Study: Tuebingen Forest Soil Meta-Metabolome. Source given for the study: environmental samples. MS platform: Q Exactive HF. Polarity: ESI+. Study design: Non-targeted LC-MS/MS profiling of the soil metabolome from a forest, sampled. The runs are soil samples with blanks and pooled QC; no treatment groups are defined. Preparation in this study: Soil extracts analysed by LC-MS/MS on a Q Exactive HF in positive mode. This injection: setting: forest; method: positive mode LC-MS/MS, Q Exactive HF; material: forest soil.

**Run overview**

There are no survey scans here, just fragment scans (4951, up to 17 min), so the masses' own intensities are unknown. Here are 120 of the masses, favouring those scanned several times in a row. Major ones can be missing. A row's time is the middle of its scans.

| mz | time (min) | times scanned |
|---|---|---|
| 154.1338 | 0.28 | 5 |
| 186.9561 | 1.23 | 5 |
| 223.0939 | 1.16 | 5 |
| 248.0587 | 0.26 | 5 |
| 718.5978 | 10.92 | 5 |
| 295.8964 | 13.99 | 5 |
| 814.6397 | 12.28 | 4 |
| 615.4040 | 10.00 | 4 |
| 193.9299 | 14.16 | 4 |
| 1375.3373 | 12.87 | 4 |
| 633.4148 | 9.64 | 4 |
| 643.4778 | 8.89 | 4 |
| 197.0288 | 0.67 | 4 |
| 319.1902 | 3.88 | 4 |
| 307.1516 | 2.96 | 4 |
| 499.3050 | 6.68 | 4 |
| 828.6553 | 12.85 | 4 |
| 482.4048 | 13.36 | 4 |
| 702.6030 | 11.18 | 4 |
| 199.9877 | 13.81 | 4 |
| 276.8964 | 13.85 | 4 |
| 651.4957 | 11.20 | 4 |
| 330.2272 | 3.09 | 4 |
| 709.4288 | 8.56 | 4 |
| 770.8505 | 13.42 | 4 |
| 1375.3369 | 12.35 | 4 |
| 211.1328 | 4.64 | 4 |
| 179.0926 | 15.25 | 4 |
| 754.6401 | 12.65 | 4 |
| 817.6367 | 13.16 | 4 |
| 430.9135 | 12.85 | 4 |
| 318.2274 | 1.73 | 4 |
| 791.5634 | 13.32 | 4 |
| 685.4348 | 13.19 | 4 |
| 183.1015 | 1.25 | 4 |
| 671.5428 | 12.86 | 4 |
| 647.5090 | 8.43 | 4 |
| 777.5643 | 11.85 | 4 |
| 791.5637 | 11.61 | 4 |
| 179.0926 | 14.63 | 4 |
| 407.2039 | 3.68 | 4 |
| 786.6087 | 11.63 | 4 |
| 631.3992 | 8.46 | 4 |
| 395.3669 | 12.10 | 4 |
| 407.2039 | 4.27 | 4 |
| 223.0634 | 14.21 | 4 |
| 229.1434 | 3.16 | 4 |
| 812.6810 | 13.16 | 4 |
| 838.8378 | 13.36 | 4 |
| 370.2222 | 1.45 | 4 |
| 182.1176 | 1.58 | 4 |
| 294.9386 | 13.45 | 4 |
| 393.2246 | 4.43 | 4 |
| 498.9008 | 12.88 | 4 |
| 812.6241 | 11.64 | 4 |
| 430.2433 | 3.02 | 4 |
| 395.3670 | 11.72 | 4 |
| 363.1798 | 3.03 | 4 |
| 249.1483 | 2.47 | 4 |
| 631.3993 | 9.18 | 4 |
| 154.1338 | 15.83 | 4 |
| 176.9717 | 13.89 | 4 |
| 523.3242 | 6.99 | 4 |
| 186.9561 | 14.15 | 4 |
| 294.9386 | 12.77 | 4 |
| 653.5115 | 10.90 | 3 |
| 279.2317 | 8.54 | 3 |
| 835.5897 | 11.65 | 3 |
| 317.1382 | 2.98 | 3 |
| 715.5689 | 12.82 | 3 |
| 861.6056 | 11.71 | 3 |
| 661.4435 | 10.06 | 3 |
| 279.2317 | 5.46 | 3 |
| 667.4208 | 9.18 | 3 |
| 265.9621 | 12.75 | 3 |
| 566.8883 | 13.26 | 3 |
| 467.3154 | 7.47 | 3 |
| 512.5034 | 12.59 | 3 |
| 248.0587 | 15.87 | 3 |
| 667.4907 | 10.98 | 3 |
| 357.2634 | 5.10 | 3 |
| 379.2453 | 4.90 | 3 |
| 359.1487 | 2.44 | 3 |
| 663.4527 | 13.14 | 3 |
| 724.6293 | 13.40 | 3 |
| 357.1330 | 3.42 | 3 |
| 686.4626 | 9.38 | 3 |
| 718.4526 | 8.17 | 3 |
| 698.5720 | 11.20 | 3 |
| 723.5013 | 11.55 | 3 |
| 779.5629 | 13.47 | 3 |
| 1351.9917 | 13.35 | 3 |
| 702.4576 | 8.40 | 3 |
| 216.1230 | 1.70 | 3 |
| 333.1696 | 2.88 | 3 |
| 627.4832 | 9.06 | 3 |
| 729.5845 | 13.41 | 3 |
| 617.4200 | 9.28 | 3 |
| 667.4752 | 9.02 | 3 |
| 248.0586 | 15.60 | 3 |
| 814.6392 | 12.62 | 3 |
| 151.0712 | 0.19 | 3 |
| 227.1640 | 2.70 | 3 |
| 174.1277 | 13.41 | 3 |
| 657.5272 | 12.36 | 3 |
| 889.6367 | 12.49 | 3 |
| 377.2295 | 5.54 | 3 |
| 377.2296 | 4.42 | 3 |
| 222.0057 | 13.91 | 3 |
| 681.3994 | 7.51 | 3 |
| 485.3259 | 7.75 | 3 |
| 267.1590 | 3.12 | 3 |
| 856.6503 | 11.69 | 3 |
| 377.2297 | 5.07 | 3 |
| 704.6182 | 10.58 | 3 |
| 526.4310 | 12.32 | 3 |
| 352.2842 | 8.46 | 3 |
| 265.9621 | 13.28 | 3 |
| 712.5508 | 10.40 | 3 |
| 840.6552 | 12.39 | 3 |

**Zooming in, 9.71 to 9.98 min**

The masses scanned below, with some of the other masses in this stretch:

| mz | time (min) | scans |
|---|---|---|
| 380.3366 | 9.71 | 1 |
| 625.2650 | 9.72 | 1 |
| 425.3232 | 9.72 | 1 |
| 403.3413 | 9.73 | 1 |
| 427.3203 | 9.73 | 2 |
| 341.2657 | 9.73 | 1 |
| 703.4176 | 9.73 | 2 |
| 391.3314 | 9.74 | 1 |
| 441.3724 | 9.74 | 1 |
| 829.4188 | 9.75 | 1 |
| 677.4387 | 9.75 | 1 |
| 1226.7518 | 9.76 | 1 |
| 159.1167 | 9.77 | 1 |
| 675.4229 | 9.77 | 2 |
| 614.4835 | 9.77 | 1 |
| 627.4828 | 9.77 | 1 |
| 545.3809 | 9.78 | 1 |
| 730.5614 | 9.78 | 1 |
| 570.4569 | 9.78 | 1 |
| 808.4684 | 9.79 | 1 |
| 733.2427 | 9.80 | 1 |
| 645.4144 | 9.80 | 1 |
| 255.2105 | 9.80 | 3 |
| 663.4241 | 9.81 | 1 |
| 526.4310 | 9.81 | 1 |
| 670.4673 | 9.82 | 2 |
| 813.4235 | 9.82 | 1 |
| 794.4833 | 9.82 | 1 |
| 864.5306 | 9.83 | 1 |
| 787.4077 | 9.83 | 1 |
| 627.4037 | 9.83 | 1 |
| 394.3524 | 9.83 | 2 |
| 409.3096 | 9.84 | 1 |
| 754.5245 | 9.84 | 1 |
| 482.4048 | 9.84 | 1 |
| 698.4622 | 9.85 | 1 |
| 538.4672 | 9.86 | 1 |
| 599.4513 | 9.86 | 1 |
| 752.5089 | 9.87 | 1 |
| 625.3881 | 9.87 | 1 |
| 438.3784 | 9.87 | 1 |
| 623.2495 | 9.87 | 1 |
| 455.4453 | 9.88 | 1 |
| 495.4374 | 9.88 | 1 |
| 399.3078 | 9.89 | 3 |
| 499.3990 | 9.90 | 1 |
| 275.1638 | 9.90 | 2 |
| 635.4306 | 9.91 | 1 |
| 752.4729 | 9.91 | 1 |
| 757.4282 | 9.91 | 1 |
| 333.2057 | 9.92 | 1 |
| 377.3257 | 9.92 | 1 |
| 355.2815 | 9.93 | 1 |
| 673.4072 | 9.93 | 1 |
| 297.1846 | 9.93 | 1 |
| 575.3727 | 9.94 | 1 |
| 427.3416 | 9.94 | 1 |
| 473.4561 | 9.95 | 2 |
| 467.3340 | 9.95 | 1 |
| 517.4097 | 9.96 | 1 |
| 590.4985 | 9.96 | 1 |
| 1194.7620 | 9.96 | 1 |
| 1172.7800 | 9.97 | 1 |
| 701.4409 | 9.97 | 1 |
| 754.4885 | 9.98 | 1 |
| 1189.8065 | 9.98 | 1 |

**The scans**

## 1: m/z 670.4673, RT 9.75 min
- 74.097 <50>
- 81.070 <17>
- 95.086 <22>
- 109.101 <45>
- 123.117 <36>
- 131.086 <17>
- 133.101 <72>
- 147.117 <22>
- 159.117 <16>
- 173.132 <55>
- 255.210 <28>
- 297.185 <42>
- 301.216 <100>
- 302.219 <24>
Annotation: The ion is C40H64NO7+. Confidence 0.92.
Annotated peaks: 81.070: C6H9+; 95.086: C7H11+; 109.101: C8H13+; 255.210: C19H27+; 297.185: C20H25O2+; 301.216: C20H29O2+

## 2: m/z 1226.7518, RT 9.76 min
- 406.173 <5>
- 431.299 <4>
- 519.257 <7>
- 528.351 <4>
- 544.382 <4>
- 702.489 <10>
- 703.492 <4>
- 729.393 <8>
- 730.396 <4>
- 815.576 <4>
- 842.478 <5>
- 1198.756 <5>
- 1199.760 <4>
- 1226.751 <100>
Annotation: Formula: undetermined. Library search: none.

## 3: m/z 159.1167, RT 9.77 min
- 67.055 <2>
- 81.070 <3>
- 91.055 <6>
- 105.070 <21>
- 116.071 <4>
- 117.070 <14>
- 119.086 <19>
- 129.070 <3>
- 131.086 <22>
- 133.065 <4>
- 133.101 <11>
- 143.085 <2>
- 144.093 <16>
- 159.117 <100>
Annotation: The ion is C12H15+. Confidence 0.94.
Annotated peaks: 67.055: C5H7+ (loss of C7H8); 81.070: C6H9+ (loss of C6H6); 91.055: C7H7+ (loss of C5H8); 105.070: C8H9+ (loss of C4H6); 117.070: C9H9+ (loss of C3H6); 119.086: C9H11+ (loss of C3H4); 129.070: C10H9+ (loss of C2H6); 143.085: C11H11+ (loss of CH4); 144.093: C11H12+•

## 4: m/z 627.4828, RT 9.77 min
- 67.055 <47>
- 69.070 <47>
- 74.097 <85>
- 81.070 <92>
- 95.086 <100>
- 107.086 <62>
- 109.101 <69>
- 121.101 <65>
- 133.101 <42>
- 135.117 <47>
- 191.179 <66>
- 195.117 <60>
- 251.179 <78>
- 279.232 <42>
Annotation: By mass alone: 109.101 C8H13+, 107.086 C8H11+, 95.086 C7H11+, 81.070 C6H9+, 74.097 C4H12N+, 69.070 C5H9+, 67.055 C5H7+. Formula: undetermined. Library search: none.

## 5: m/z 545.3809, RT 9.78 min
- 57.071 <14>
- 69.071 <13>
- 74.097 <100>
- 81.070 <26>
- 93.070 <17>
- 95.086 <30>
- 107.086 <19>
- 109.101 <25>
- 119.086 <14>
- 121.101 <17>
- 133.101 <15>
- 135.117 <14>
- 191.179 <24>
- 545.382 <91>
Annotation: The ion is C31H54NaO6+. This ion alone may not settle the call. Confidence 0.95.
Annotated peaks: 57.071: C4H9+; 69.071: C5H9+; 81.070: C6H9+; 93.070: C7H9+; 95.086: C7H11+; 107.086: C8H11+; 109.101: C8H13+; 119.086: C9H11+; 191.179: C14H23+; 545.382: precursor

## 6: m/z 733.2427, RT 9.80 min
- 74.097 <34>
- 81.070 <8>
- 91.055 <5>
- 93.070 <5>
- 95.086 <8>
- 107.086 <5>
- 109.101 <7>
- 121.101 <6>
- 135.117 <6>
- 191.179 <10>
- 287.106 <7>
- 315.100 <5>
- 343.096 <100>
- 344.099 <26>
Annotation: Best formula C23H42F2N4O20 as [M+H]+; not identified further.
Annotated peaks: 74.097: C4H12N+; 81.070: C6H9+; 95.086: C7H11+; 107.086: C8H11+; 109.101: C8H13+; 191.179: C14H23+; 287.106: C20H15O2+

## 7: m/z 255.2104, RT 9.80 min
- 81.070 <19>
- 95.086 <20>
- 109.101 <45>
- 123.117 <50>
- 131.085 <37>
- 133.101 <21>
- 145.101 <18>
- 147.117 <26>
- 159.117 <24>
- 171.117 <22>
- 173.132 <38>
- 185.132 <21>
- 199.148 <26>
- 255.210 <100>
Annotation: The ion is C19H27+. Confidence 1.00.
Annotated peaks: 81.070: C6H9+; 95.086: C7H11+; 109.101: C8H13+; 185.132: C14H17+ (loss of C5H10); 199.148: C15H19+ (loss of C4H8); 255.210: precursor

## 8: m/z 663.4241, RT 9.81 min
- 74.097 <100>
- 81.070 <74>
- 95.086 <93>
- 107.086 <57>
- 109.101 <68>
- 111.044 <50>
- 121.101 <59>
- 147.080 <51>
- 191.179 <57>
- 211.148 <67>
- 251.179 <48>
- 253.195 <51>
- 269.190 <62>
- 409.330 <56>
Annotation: By mass alone: 111.044 C6H7O2+, 109.101 C8H13+, 107.086 C8H11+, 95.086 C7H11+, 81.070 C6H9+, 74.097 C4H12N+. Formula: undetermined. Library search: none.

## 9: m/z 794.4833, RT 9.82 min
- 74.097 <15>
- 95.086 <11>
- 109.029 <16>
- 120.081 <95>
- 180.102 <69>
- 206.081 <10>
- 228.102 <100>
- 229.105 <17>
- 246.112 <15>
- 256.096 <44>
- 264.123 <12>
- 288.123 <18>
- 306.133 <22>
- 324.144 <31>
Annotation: The ion is C46H68NO10+. Confidence 0.98. Class: Prenol lipids.
Annotated peaks: 74.097: C4H12N+; 95.086: C7H11+; 109.029: C6H5O2+; 120.081: C8H10N+; 180.102: C10H14NO2+; 206.081: C11H12NO3+; 228.102: C14H14NO2+; 246.112: C14H16NO3+; 256.096: C15H14NO3+; 264.123: C14H18NO4+; 288.123: C16H18NO4+; 306.133: C16H20NO5+; 324.144: C16H22NO6+

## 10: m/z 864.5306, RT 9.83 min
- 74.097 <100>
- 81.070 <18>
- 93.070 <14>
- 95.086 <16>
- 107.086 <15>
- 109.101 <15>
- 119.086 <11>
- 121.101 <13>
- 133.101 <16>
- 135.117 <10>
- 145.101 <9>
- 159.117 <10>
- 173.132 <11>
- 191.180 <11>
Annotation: By mass alone: 119.086 C9H11+, 109.101 C8H13+, 107.086 C8H11+, 95.086 C7H11+, 93.070 C7H9+, 81.070 C6H9+, 74.097 C4H12N+. Formula: undetermined. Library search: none.

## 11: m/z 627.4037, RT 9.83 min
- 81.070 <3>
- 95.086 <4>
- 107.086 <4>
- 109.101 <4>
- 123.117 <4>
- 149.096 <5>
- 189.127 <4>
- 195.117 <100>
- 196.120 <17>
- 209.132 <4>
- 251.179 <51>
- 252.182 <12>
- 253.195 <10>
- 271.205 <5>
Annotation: Ion formula probably C41H55O5+. Confidence 0.58.
Annotated peaks: 95.086: C7H11+; 107.086: C8H11+; 195.117: C15H15+; 251.179: C19H23+; 253.195: C19H25+; 271.205: C19H27O+

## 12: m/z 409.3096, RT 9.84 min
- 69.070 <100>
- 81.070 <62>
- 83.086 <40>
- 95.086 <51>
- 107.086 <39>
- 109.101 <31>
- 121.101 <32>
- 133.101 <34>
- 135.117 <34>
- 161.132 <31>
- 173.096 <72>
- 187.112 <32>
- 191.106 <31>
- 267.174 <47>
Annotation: The ion is C28H41O2+. This ion alone may not settle the call. Confidence 0.94.
Annotated peaks: 69.070: C5H9+; 81.070: C6H9+; 83.086: C6H11+; 95.086: C7H11+; 107.086: C8H11+; 109.101: C8H13+; 161.132: C12H17+; 173.096: C12H13O+; 187.112: C13H15O+; 191.106: C12H15O2+; 267.174: C19H23O+

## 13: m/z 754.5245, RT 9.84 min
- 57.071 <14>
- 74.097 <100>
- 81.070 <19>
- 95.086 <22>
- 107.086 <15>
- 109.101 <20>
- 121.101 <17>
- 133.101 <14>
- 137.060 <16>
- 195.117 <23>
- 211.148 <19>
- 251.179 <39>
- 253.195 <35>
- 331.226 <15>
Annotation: Formula candidates: C45H72NO8+ 0.71. The first would be C45H71NO8 as [M+H]+. Assuming C45H72NO8+: assigned ions: 331.226 C21H31O3+, 253.195 C19H25+, 251.179 C19H23+, 211.148 C16H19+, 195.117 C15H15+, 137.060 C8H9O2+, 109.101 C8H13+, 107.086 C8H11+, 95.086 C7H11+, 81.070 C6H9+, 74.097 C4H12N+, 57.071 C4H9+. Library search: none.

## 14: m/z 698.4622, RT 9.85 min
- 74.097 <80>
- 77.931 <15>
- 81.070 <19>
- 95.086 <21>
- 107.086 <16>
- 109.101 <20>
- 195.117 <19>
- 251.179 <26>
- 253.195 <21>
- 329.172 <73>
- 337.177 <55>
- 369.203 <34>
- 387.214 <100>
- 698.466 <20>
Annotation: By mass alone: 109.101 C8H13+, 107.086 C8H11+, 95.086 C7H11+, 81.070 C6H9+, 74.097 C4H12N+. Formula: undetermined. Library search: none.

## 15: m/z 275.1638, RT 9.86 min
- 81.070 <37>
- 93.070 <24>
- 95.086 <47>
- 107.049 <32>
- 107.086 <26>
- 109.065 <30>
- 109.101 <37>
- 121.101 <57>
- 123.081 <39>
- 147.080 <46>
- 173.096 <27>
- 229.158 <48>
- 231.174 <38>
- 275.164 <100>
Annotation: The ion is C17H23O3+. Confidence 1.00.
Annotated peaks: 81.070: C6H9+; 93.070: C7H9+; 95.086: C7H11+; 107.049: C7H7O+; 107.086: C8H11+; 109.065: C7H9O+; 109.101: C8H13+; 123.081: C8H11O+; 147.080: C10H11O+; 173.096: C12H13O+; 229.158: C16H21O+ (loss of CH2O2); 231.174: C16H23O+ (loss of CO2); 275.164: precursor

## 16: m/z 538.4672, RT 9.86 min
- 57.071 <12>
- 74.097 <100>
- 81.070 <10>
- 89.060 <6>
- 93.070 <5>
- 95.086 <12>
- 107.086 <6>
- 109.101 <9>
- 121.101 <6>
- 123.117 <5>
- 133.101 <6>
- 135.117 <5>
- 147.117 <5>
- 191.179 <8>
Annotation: Ion formula probably C29H64NO7+. This scan alone may not settle the call. Confidence 0.79.
Annotated peaks: 57.071: C4H9+; 81.070: C6H9+; 93.070: C7H9+; 95.086: C7H11+; 107.086: C8H11+; 109.101: C8H13+; 191.179: C14H23+

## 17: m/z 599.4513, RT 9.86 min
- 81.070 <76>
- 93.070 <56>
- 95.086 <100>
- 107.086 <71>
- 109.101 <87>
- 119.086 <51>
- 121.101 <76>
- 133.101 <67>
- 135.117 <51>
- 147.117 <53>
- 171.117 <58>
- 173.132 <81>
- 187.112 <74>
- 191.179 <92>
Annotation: By mass alone: 119.086 C9H11+, 109.101 C8H13+, 107.086 C8H11+, 95.086 C7H11+, 93.070 C7H9+, 81.070 C6H9+. Formula: undetermined. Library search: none.

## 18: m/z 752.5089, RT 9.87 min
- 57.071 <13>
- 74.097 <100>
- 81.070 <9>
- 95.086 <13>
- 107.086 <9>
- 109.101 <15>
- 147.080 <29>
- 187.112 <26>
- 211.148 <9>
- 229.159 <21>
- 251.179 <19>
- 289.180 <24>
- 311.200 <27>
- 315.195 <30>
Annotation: By mass alone: 147.080 C10H11O+, 109.101 C8H13+, 107.086 C8H11+, 95.086 C7H11+, 81.070 C6H9+, 74.097 C4H12N+. Formula: undetermined. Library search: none.

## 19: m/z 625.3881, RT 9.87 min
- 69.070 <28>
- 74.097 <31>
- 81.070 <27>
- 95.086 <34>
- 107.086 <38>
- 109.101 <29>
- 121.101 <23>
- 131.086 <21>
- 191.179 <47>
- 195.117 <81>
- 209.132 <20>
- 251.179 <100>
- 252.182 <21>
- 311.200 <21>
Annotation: By mass alone: 109.101 C8H13+, 107.086 C8H11+, 95.086 C7H11+, 81.070 C6H9+, 74.097 C4H12N+. Formula: undetermined. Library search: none.

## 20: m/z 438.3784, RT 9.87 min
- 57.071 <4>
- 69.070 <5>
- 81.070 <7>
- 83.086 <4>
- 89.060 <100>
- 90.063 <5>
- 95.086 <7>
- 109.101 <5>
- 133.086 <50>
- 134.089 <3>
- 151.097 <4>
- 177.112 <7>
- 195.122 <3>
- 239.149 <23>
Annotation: Likely formula C23H48O6 ([M+NH4]+, ion C23H52NO6+). Confidence 0.87.
Annotated peaks: 57.071: C4H9+; 69.070: C5H9+; 81.070: C6H9+; 95.086: C7H11+; 109.101: C8H13+; 151.097: C6H15O4+; 239.149: C10H23O6+
Possible structures for C23H48O6 [M+NH4]+ (probability): 2-[2-[2-[2-(2-tridecoxyethoxy)ethoxy]ethoxy]ethoxy]ethanol, CCCCCCCCCCCCCOCCOCCOCCOCCOCCO, p=13%; CCCCCCCCCCCC(C)OCCOCCOCCOCCOCCO (in silico), p=8%; CCCCCCCC(CCCCC)OCCOCCOCCOCCOCCO, p=3%; not listed, p=76%

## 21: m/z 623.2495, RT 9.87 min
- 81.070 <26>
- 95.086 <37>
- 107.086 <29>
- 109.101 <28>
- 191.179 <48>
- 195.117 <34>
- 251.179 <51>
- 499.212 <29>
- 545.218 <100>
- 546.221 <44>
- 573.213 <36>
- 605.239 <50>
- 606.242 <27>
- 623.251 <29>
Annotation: Ion formula probably C35H35N4O7+. Confidence 0.57.
Annotated peaks: 81.070: C6H9+; 95.086: C7H11+; 107.086: C8H11+; 109.101: C8H13+; 191.179: C14H23+; 195.117: C15H15+; 251.179: C19H23+; 499.212: C31H31O6+; 545.218: C33H29N4O4+ (loss of C2H6O3); 573.213: C34H29N4O5+; 605.239: C35H33N4O6+ (loss of H2O); 623.251: precursor

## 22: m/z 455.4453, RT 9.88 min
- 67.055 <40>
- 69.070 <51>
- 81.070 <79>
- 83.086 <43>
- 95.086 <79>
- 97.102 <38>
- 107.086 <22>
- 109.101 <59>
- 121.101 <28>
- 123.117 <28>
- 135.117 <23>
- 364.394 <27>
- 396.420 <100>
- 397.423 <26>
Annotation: Ion formula probably C29H59O3+. Confidence 0.66.
Annotated peaks: 67.055: C5H7+; 69.070: C5H9+; 81.070: C6H9+; 83.086: C6H11+; 95.086: C7H11+; 97.102: C7H13+; 107.086: C8H11+; 109.101: C8H13+

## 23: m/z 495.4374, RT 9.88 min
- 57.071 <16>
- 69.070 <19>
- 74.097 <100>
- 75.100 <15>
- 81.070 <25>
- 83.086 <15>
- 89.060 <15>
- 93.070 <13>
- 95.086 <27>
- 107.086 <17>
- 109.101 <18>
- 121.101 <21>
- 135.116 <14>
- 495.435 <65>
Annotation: By mass alone: 109.101 C8H13+, 107.086 C8H11+, 95.086 C7H11+, 93.070 C7H9+, 89.060 C4H9O2+, 83.086 C6H11+, 81.070 C6H9+, 74.097 C4H12N+, 69.070 C5H9+. Often a marker: 89.060 (polyethylene glycol unit); isomers are possible. Formula: undetermined. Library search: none.

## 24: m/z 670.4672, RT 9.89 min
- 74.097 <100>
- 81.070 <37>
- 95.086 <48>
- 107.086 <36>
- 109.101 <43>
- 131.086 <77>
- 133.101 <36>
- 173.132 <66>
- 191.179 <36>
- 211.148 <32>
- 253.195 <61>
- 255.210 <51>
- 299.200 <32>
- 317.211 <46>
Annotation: Ion formula probably C40H64NO7+. Confidence 0.59.
Annotated peaks: 74.097: C4H12N+; 81.070: C6H9+; 95.086: C7H11+; 107.086: C8H11+; 109.101: C8H13+; 191.179: C14H23+; 211.148: C16H19+; 253.195: C19H25+; 255.210: C19H27+; 299.200: C20H27O2+; 317.211: C20H29O3+

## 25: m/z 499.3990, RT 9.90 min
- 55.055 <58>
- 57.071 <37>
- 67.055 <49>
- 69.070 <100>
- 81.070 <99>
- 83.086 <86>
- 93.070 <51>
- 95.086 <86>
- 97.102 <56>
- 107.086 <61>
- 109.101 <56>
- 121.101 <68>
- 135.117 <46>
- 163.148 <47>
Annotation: Ion formula probably C29H55O6+. This ion alone may not settle the call. Confidence 0.88.
Annotated peaks: 55.055: C4H7+; 57.071: C4H9+; 67.055: C5H7+; 69.070: C5H9+; 81.070: C6H9+; 83.086: C6H11+; 93.070: C7H9+; 95.086: C7H11+; 97.102: C7H13+; 107.086: C8H11+; 109.101: C8H13+; 163.148: C12H19+

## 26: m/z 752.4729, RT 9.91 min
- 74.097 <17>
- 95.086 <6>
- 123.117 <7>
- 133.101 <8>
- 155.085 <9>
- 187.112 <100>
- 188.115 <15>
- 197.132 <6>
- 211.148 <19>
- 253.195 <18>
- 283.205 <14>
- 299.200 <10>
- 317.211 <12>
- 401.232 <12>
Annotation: Formula candidates: C44H66NO9+ 0.66. The first would be C44H65NO9 as [M+H]+. Assuming C44H66NO9+: assigned ions: 401.232 C24H33O5+, 317.211 C20H29O3+, 299.200 C20H27O2+, 283.205 C20H27O+, 253.195 C19H25+, 211.148 C16H19+, 197.132 C15H17+, 187.112 C13H15O+, 155.085 C12H11+, 95.086 C7H11+, 74.097 C4H12N+. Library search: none.

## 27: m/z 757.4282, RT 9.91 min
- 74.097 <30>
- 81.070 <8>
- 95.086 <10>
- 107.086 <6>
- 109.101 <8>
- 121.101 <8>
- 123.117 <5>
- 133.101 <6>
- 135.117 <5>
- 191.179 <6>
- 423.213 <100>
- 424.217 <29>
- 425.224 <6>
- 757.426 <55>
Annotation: By mass alone: 109.101 C8H13+, 107.086 C8H11+, 95.086 C7H11+, 81.070 C6H9+, 74.097 C4H12N+. Formula candidates: C41H61N2O11+ 0.12. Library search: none.

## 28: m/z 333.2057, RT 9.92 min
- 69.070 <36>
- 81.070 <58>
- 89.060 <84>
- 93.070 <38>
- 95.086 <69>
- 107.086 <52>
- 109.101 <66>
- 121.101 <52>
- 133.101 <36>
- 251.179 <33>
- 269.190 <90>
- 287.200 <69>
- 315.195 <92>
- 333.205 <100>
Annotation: Likely formula C20H28O4 ([M+H]+, ion C20H29O4+). Confidence 0.95.
Annotated peaks: 69.070: C5H9+; 81.070: C6H9+; 93.070: C7H9+; 95.086: C7H11+; 107.086: C8H11+; 109.101: C8H13+; 251.179: C19H23+; 269.190: C19H25O+ (loss of CH2O2 + H2O); 287.200: C19H27O2+ (loss of CH2O2); 315.195: C20H27O3+ (loss of H2O); 333.205: precursor
Possible structures for C20H28O4 [M+H]+ (probability): C=C1C(=O)C23CCC4C(C)(C(=O)O)CCCC4(C)C2CCC1(O)C3, p=6%; CC(C)(O)c1ccc2c(c1)C(O)CC1C(C)(C(=O)O)CCCC21C, p=6%; 9-Hydroxy-15-oxokaur-16-en-19-oic acid, C=C1C(=O)C23CCC4C(C)(C(=O)O)CCCC4(C)C2(O)CCC1C3, p=6%; C=C1C(=O)C23CCC4C(C)(C(=O)O)CCCC4(C)C2C(O)CC1C3, p=4%; CC1(C(=O)O)CCCC2(C)C3CCC4(O)CC3(C=C4C=O)CCC12, p=3%; not listed, p=75%

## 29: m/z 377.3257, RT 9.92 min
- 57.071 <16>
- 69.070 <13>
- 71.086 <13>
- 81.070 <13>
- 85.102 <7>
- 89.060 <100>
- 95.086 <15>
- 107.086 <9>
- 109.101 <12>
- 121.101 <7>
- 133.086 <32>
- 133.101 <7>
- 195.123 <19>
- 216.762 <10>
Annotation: Likely formula C21H44O5 ([M+H]+, ion C21H45O5+). Confidence 0.92. Class: Organooxygen compounds.
Annotated peaks: 57.071: C4H9+; 69.070: C5H9+; 71.086: C5H11+; 81.070: C6H9+; 85.102: C6H13+; 95.086: C7H11+; 107.086: C8H11+; 109.101: C8H13+; 195.123: C8H19O5+
Possible structures for C21H44O5 [M+H]+ (probability): 2-[2-[2-(2-tridecoxyethoxy)ethoxy]ethoxy]ethanol, CCCCCCCCCCCCCOCCOCCOCCOCCO, p=32%; not listed, p=68%

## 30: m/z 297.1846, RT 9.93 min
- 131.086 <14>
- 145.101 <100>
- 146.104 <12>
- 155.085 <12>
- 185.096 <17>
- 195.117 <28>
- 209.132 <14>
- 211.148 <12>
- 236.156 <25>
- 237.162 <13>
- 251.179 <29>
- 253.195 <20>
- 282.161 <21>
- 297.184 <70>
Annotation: The ion is C20H25O2+. Confidence 1.00.
Annotated peaks: 155.085: C12H11+; 185.096: C13H13O+; 195.117: C15H15+; 209.132: C16H17+ (loss of C4H8O2); 211.148: C16H19+ (loss of C4H6O2); 236.156: C18H20+•; 251.179: C19H23+ (loss of CH2O2); 253.195: C19H25+ (loss of CO2); 282.161: C19H22O2+•; 297.184: precursor

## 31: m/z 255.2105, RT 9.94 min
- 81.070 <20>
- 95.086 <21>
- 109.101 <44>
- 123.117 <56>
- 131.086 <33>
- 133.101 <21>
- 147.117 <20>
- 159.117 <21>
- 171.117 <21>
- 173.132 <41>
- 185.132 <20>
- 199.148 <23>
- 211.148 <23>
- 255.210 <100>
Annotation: The ion is C19H27+. Confidence 1.00.
Annotated peaks: 81.070: C6H9+; 95.086: C7H11+; 109.101: C8H13+; 185.132: C14H17+ (loss of C5H10); 199.148: C15H19+ (loss of C4H8); 211.148: C16H19+ (loss of C3H8); 255.210: precursor

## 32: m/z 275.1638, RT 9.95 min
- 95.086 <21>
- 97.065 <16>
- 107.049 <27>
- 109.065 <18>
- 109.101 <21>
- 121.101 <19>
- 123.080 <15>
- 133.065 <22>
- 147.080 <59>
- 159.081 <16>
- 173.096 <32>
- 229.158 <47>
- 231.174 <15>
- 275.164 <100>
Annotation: The ion is C17H23O3+. Confidence 1.00.
Annotated peaks: 95.086: C7H11+; 97.065: C6H9O+; 107.049: C7H7O+; 109.065: C7H9O+; 109.101: C8H13+; 123.080: C8H11O+; 133.065: C9H9O+; 147.080: C10H11O+; 159.081: C11H11O+; 173.096: C12H13O+; 229.158: C16H21O+ (loss of CH2O2); 231.174: C16H23O+ (loss of CO2); 275.164: precursor

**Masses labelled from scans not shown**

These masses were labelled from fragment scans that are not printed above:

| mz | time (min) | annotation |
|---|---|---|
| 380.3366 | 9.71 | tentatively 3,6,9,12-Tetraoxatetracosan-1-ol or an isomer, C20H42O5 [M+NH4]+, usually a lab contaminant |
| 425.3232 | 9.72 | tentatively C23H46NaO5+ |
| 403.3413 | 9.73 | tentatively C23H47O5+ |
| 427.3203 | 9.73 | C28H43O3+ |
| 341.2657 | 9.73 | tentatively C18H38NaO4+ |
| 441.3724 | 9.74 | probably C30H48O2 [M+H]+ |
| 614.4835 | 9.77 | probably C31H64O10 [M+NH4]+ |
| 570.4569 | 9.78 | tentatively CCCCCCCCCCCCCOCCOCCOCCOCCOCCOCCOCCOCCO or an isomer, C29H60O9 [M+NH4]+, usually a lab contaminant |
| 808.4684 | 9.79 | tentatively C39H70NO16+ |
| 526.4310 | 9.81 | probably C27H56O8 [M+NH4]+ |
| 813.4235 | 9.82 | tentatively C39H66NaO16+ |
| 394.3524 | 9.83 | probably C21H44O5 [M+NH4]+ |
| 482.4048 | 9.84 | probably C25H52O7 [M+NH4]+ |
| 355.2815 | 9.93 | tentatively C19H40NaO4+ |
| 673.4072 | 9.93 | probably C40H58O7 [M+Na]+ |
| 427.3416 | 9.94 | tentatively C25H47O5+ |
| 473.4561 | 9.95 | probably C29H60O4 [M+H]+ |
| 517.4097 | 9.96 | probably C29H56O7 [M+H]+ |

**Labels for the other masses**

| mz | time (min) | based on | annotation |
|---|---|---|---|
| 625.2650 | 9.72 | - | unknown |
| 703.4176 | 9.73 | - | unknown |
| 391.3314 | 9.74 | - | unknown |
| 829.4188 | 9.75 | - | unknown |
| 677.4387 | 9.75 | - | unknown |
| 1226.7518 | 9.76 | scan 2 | unknown |
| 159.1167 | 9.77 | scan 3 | C12H15+ |
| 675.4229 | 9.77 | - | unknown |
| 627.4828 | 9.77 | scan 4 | unknown |
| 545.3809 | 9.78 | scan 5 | probably C31H54NaO6+ |
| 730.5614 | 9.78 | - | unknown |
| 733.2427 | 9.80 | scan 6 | probably C23H42F2N4O20 [M+H]+ |
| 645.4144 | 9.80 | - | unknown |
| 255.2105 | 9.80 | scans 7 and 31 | C19H27+ |
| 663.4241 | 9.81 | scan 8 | unknown |
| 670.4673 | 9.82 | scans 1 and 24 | C40H64NO7+ |
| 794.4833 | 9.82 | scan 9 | C46H68NO10+ |
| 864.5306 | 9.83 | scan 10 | unknown |
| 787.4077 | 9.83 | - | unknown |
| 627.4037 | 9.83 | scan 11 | tentatively C41H55O5+ |
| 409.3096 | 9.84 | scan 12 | probably C28H41O2+ |
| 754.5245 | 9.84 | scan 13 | unknown |
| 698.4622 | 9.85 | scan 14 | unknown |
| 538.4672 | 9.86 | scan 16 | tentatively C29H64NO7+ |
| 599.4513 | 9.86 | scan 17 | unknown |
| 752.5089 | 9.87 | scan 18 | unknown |
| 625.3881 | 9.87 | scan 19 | unknown |
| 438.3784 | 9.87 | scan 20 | probably C23H48O6 [M+NH4]+ |
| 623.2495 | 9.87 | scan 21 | tentatively C35H35N4O7+ |
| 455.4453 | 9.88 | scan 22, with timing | probably [M+H-H2O]+ of the molecule that gives 473.4561 (C29H60O4) |
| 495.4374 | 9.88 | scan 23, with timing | probably [M+Na]+ of the molecule that gives 473.4561 (C29H60O4) |
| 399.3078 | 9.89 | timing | probably [M+Na]+ of the molecule that gives 377.3257 (C21H44O5) |
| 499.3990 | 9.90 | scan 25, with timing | probably [M+H-H2O]+ of the molecule that gives 517.4097 (C29H56O7) |
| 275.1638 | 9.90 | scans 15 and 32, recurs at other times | C17H23O3+ (perhaps background, or a peak's tail) |
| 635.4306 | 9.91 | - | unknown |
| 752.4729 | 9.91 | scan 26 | unknown |
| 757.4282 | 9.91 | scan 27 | unknown |
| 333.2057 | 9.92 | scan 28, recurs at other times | probably C20H28O4 [M+H]+ (perhaps background, or a peak's tail) |
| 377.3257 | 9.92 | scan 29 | probably C21H44O5 [M+H]+ |
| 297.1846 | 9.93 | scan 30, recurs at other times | C20H25O2+ (perhaps background, or a peak's tail) |
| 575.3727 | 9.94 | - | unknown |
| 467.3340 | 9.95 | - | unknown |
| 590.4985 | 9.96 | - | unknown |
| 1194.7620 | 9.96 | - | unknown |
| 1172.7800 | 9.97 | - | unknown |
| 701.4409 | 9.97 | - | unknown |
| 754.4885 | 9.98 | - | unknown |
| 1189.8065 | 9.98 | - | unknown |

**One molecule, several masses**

- At 9.92 min, 2 masses probably come from one molecule, C21H44O5: 377.3257 [M+H]+ and 399.3078 [M+Na]+.
- At 9.95 min, 3 masses probably come from one molecule, C29H60O4: 473.4561 [M+H]+, 495.4374 [M+Na]+ and 455.4453 [M+H-H2O]+.
- At 9.96 min, 2 masses probably come from one molecule, C29H56O7: 517.4097 [M+H]+ and 499.3990 [M+H-H2O]+.